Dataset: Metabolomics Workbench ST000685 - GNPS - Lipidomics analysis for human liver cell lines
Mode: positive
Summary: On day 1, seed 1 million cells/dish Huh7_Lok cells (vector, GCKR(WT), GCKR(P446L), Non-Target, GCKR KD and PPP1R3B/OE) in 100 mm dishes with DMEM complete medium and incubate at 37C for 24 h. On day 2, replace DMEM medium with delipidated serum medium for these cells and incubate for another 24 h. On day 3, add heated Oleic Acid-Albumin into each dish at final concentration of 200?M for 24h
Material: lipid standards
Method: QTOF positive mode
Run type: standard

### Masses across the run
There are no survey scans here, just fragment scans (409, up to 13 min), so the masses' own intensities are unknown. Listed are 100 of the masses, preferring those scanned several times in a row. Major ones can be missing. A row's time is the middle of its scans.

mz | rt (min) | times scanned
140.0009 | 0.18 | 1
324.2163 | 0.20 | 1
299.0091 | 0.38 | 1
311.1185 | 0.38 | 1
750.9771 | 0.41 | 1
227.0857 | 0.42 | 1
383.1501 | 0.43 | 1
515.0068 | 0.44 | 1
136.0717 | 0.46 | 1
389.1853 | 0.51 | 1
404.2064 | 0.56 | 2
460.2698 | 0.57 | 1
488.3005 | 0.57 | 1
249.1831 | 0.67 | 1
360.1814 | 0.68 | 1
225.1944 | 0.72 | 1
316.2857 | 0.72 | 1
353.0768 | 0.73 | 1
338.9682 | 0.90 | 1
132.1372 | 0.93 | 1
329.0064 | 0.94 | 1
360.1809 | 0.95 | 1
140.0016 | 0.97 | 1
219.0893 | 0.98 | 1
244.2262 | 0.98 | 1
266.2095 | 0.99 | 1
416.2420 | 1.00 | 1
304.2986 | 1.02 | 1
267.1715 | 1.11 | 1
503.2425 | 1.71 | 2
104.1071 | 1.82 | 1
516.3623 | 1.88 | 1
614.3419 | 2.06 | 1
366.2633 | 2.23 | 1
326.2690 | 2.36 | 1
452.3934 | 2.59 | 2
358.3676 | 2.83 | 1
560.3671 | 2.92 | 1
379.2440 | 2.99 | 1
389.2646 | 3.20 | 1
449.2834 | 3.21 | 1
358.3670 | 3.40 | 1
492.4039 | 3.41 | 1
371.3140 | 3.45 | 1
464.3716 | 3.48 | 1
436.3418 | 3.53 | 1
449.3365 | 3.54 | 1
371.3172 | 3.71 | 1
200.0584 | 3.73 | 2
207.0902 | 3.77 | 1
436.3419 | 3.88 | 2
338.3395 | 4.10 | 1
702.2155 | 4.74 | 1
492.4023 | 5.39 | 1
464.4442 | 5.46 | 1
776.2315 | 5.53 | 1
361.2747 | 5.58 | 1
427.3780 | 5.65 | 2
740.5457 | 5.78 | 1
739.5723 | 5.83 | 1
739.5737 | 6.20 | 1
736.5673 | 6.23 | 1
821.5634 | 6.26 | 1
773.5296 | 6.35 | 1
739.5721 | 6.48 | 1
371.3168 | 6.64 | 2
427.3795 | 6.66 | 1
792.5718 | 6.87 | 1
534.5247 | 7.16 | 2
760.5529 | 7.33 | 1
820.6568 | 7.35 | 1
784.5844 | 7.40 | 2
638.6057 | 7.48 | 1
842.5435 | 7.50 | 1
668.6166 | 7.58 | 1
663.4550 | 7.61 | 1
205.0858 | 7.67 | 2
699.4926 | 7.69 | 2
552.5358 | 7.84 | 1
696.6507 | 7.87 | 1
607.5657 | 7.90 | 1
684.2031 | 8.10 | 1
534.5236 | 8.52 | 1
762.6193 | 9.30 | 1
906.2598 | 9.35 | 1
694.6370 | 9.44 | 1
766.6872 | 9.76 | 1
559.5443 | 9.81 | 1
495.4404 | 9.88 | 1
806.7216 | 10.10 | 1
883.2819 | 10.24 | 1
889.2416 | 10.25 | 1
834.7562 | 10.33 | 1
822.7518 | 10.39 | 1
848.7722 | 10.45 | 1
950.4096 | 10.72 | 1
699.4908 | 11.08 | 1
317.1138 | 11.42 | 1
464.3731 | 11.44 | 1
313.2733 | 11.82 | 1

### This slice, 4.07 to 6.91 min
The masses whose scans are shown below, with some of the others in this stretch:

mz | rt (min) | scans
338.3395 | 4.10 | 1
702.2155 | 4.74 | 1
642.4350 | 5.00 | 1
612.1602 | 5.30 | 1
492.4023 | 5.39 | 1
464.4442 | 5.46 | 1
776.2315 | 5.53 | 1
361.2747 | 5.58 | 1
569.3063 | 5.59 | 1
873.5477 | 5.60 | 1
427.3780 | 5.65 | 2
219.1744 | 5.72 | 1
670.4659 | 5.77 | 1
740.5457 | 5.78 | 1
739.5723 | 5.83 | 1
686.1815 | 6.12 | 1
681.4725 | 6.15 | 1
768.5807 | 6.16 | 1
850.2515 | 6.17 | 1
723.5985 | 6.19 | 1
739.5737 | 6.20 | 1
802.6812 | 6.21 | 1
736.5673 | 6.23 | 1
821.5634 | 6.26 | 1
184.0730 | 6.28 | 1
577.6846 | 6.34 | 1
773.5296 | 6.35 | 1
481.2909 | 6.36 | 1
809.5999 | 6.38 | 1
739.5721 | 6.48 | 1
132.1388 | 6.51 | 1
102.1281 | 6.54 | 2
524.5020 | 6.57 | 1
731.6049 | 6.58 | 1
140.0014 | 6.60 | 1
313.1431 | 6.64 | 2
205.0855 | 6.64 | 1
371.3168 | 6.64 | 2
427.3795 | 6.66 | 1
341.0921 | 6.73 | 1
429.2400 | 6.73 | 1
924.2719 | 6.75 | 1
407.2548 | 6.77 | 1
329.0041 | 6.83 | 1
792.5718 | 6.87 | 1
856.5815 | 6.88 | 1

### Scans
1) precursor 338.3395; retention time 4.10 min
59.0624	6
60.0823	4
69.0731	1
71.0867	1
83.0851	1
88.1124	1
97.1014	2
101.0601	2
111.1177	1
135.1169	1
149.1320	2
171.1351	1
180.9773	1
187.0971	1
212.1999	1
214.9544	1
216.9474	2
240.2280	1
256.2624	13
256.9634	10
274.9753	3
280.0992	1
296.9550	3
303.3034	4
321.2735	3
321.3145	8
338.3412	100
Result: Composition C22H44NO+; not identified further. This scan alone may not settle the call.

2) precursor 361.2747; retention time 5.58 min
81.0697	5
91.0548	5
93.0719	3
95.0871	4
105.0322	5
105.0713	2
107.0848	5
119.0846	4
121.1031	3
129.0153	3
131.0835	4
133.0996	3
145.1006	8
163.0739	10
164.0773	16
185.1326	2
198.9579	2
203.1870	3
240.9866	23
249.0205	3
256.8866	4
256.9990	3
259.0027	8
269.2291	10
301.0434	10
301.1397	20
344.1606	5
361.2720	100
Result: Small ions: 91.0548 C7H7+, 81.0697 C6H9+. Commonly read as 91.0548 (benzyl or tropylium), though other structures fit.

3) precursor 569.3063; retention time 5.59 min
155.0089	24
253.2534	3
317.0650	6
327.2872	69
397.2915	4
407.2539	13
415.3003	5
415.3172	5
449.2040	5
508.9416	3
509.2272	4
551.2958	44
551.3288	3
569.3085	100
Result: Precursor loses H2O to 551.2958, C6H10O5 to 407.2539.

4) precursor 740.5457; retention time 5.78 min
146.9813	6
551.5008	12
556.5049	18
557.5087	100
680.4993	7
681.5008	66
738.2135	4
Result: Tentative formulas, best first: C45H74NO7+, score 0.18.

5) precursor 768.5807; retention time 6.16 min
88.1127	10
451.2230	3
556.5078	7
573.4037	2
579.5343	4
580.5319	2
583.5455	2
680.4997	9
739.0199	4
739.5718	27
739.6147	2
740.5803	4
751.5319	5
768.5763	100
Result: Precursor loses CO to 740.5803. Small ions: 88.1127 C5H14N+.

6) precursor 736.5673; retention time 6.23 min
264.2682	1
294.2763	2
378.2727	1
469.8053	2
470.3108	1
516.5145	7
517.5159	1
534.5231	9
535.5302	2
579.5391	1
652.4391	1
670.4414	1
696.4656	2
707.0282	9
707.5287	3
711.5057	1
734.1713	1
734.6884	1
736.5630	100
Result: Ion formula probably C41H80NNaO6P+. This ion alone may not settle the call. (p = 0.69).
Fragment ions: 264.2682: C18H34N+; 707.5287: C40H77NaO6P+ (loss of CH3N); 736.5630: C41H80NNaO6P+ (precursor)

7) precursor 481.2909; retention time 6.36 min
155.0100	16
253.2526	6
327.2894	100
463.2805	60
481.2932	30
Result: Ion formula probably C23H46O8P+. (p = 0.66).
Fragment ions: 155.0100: C3H8O5P+; 253.2526: C17H33O+; 327.2894: C20H39O3+; 463.2805: C23H44O7P+ (loss of H2O); 481.2932: C23H46O8P+ (precursor)

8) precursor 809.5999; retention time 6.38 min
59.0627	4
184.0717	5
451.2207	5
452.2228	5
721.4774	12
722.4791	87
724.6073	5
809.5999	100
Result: Ion formula probably C42H86N2O10P+. This ion alone may not settle the call.

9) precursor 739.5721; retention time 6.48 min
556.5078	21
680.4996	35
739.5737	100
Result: Likely formula C40H81N2O6P ([M+Na]+, ion C40H81N2NaO6P+). (p = 0.89). Class: Sphingolipids.
Fragment ions: 680.4996: C37H72NNaO6P+ (loss of C3H9N); 739.5737: C40H81N2NaO6P+ (precursor)

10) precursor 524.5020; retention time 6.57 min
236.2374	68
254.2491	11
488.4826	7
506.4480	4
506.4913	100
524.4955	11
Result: Probably Cer 33:1;O2, C33H65NO3, as [M+H]+. (p = 0.80).
Fragment ions: 236.2374: C16H30N+; 254.2491: C16H32NO+; 488.4826: C33H62NO+ (loss of 2 H2O); 506.4913: C33H64NO2+ (loss of H2O)

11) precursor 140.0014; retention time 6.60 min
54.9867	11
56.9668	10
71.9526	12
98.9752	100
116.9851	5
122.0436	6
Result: Likely inorganic or metal-containing ion. (p = 0.80)

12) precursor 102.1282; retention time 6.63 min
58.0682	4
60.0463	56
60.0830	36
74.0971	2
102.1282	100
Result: Ion formula probably C6H16N+.

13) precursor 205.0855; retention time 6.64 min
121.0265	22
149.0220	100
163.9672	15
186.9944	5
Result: Likely Monobutyl phthalate, CCCCOC(=O)c1ccccc1C(=O)O or a close isomer (C12H14O4, [M+H-H2O]+). (p = 0.83). Class: Benzene and substituted derivatives.
Fragment ions: 121.0265: C7H5O2+ (loss of C5H8O); 149.0220: C8H5O3+ (loss of C4H8)
Ranked candidates for C12H14O4 [M+H-H2O]+: Monobutyl phthalate, CCCCOC(=O)c1ccccc1C(=O)O, p=39%; other, p=61%

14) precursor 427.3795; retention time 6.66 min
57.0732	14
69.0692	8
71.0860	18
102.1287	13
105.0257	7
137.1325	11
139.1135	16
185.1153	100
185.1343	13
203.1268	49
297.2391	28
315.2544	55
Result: Small ions: 137.1325 C10H17+, 102.1287 C6H16N+, 71.0860 C5H11+, 69.0692 C5H9+.

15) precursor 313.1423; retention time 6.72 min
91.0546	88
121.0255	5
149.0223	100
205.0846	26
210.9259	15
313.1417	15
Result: Likely Benzyl butyl phthalate, CCCCOC(=O)c1ccccc1C(=O)OCc1ccccc1 or a close isomer (C19H20O4, [M+H]+). (p = 0.81).
Fragment ions: 91.0546: C7H7+; 149.0223: C8H5O3+; 205.0846: C12H13O3+; 313.1417: C19H21O4+ (precursor)
Ranked candidates for C19H20O4 [M+H]+: Benzyl butyl phthalate, CCCCOC(=O)c1ccccc1C(=O)OCc1ccccc1, p=45%; other, p=55%

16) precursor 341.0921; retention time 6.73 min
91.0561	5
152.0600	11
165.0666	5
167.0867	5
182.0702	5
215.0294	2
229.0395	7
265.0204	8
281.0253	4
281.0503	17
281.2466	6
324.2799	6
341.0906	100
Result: Likely formula C19H17O4P ([M+H]+, ion C19H18O4P+).

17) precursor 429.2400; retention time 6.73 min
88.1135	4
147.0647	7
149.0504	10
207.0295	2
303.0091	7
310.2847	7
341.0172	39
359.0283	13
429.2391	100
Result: Ion formula probably C20H39NaO6P+. This ion alone may not settle the call.

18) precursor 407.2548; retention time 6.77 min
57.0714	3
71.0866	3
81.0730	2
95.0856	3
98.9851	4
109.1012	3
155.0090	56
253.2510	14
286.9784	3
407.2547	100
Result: Ion formula probably C20H40O6P+. (p = 0.77). Class: Glycerophospholipids.
Fragment ions: 71.0866: C5H11+; 95.0856: C7H11+; 98.9851: H4O4P+; 109.1012: C8H13+; 155.0090: C3H8O5P+; 253.2510: C17H33O+; 407.2547: C20H40O6P+ (precursor)
Ranked candidates for C20H39O6P [M+H]+: CCCCCCCCCCCCCCCCC(=O)OCC1COP(=O)(O)O1, p=31%; other, p=69%

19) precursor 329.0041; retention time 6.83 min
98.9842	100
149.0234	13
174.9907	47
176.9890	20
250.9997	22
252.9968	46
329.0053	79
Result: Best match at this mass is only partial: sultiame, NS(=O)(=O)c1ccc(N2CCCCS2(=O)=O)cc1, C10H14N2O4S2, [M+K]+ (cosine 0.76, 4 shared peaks). Tentative formulas, best first: C6H11N4O8P2+, score 0.17.

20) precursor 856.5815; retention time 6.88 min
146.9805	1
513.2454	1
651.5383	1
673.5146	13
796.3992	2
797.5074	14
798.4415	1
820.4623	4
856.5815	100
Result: Likely formula C48H84NO8P ([M+Na]+, ion C48H84NNaO8P+). (p = 0.86). Class: Glycerophospholipids.
Fragment ions: 146.9805: C2H5NaO4P+; 797.5074: C45H75NaO8P+ (loss of C3H9N); 856.5815: C48H84NNaO8P+ (precursor)

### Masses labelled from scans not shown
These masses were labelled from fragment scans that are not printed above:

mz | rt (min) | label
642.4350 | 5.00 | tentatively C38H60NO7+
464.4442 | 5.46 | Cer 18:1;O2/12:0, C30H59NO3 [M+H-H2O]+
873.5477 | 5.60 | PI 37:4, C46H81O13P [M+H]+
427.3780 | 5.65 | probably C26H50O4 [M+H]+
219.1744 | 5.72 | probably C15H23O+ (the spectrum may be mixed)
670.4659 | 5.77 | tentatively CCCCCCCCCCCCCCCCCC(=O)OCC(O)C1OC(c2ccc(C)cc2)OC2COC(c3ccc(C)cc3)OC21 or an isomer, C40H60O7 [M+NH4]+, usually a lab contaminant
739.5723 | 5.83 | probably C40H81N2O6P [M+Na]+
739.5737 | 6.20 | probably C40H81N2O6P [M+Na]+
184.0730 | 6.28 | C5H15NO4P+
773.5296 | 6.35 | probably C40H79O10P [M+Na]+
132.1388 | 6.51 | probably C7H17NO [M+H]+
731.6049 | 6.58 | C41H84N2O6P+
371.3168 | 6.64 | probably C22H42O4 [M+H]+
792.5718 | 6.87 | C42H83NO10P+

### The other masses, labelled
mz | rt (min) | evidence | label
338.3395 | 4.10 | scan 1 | probably C22H44NO+
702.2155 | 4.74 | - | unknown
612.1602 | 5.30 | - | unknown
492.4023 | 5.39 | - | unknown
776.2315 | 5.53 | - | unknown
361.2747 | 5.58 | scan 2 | unknown
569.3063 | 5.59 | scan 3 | unknown
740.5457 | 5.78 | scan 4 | unknown
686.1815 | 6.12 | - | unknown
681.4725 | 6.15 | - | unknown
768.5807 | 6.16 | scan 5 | unknown
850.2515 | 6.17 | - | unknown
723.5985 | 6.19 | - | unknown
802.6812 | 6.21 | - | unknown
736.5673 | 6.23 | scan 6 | tentatively C41H80NNaO6P+
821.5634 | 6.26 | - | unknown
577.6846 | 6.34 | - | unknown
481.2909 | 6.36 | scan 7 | tentatively C23H46O8P+
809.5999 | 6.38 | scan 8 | tentatively C42H86N2O10P+
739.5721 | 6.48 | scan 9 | probably C40H81N2O6P [M+Na]+
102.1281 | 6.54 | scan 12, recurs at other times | tentatively C6H16N+ (perhaps background, or a peak's tail)
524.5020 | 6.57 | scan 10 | likely Cer 33:1;O2, C33H65NO3 [M+H]+
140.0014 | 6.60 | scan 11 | probably an inorganic or metal-containing ion
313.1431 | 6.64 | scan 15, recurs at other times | likely Benzyl butyl phthalate or an isomer, C19H20O4 [M+H]+, usually a lab contaminant (perhaps background, or a peak's tail)
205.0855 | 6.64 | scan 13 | likely Monobutyl phthalate or an isomer, C12H14O4 [M+H-H2O]+, usually a lab contaminant
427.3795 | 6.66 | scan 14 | unknown
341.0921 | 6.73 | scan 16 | probably C19H17O4P [M+H]+
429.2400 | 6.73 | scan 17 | tentatively C20H39NaO6P+
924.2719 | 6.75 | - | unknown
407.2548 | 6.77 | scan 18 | tentatively C20H40O6P+
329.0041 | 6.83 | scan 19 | unknown
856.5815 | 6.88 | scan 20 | probably C48H84NO8P [M+Na]+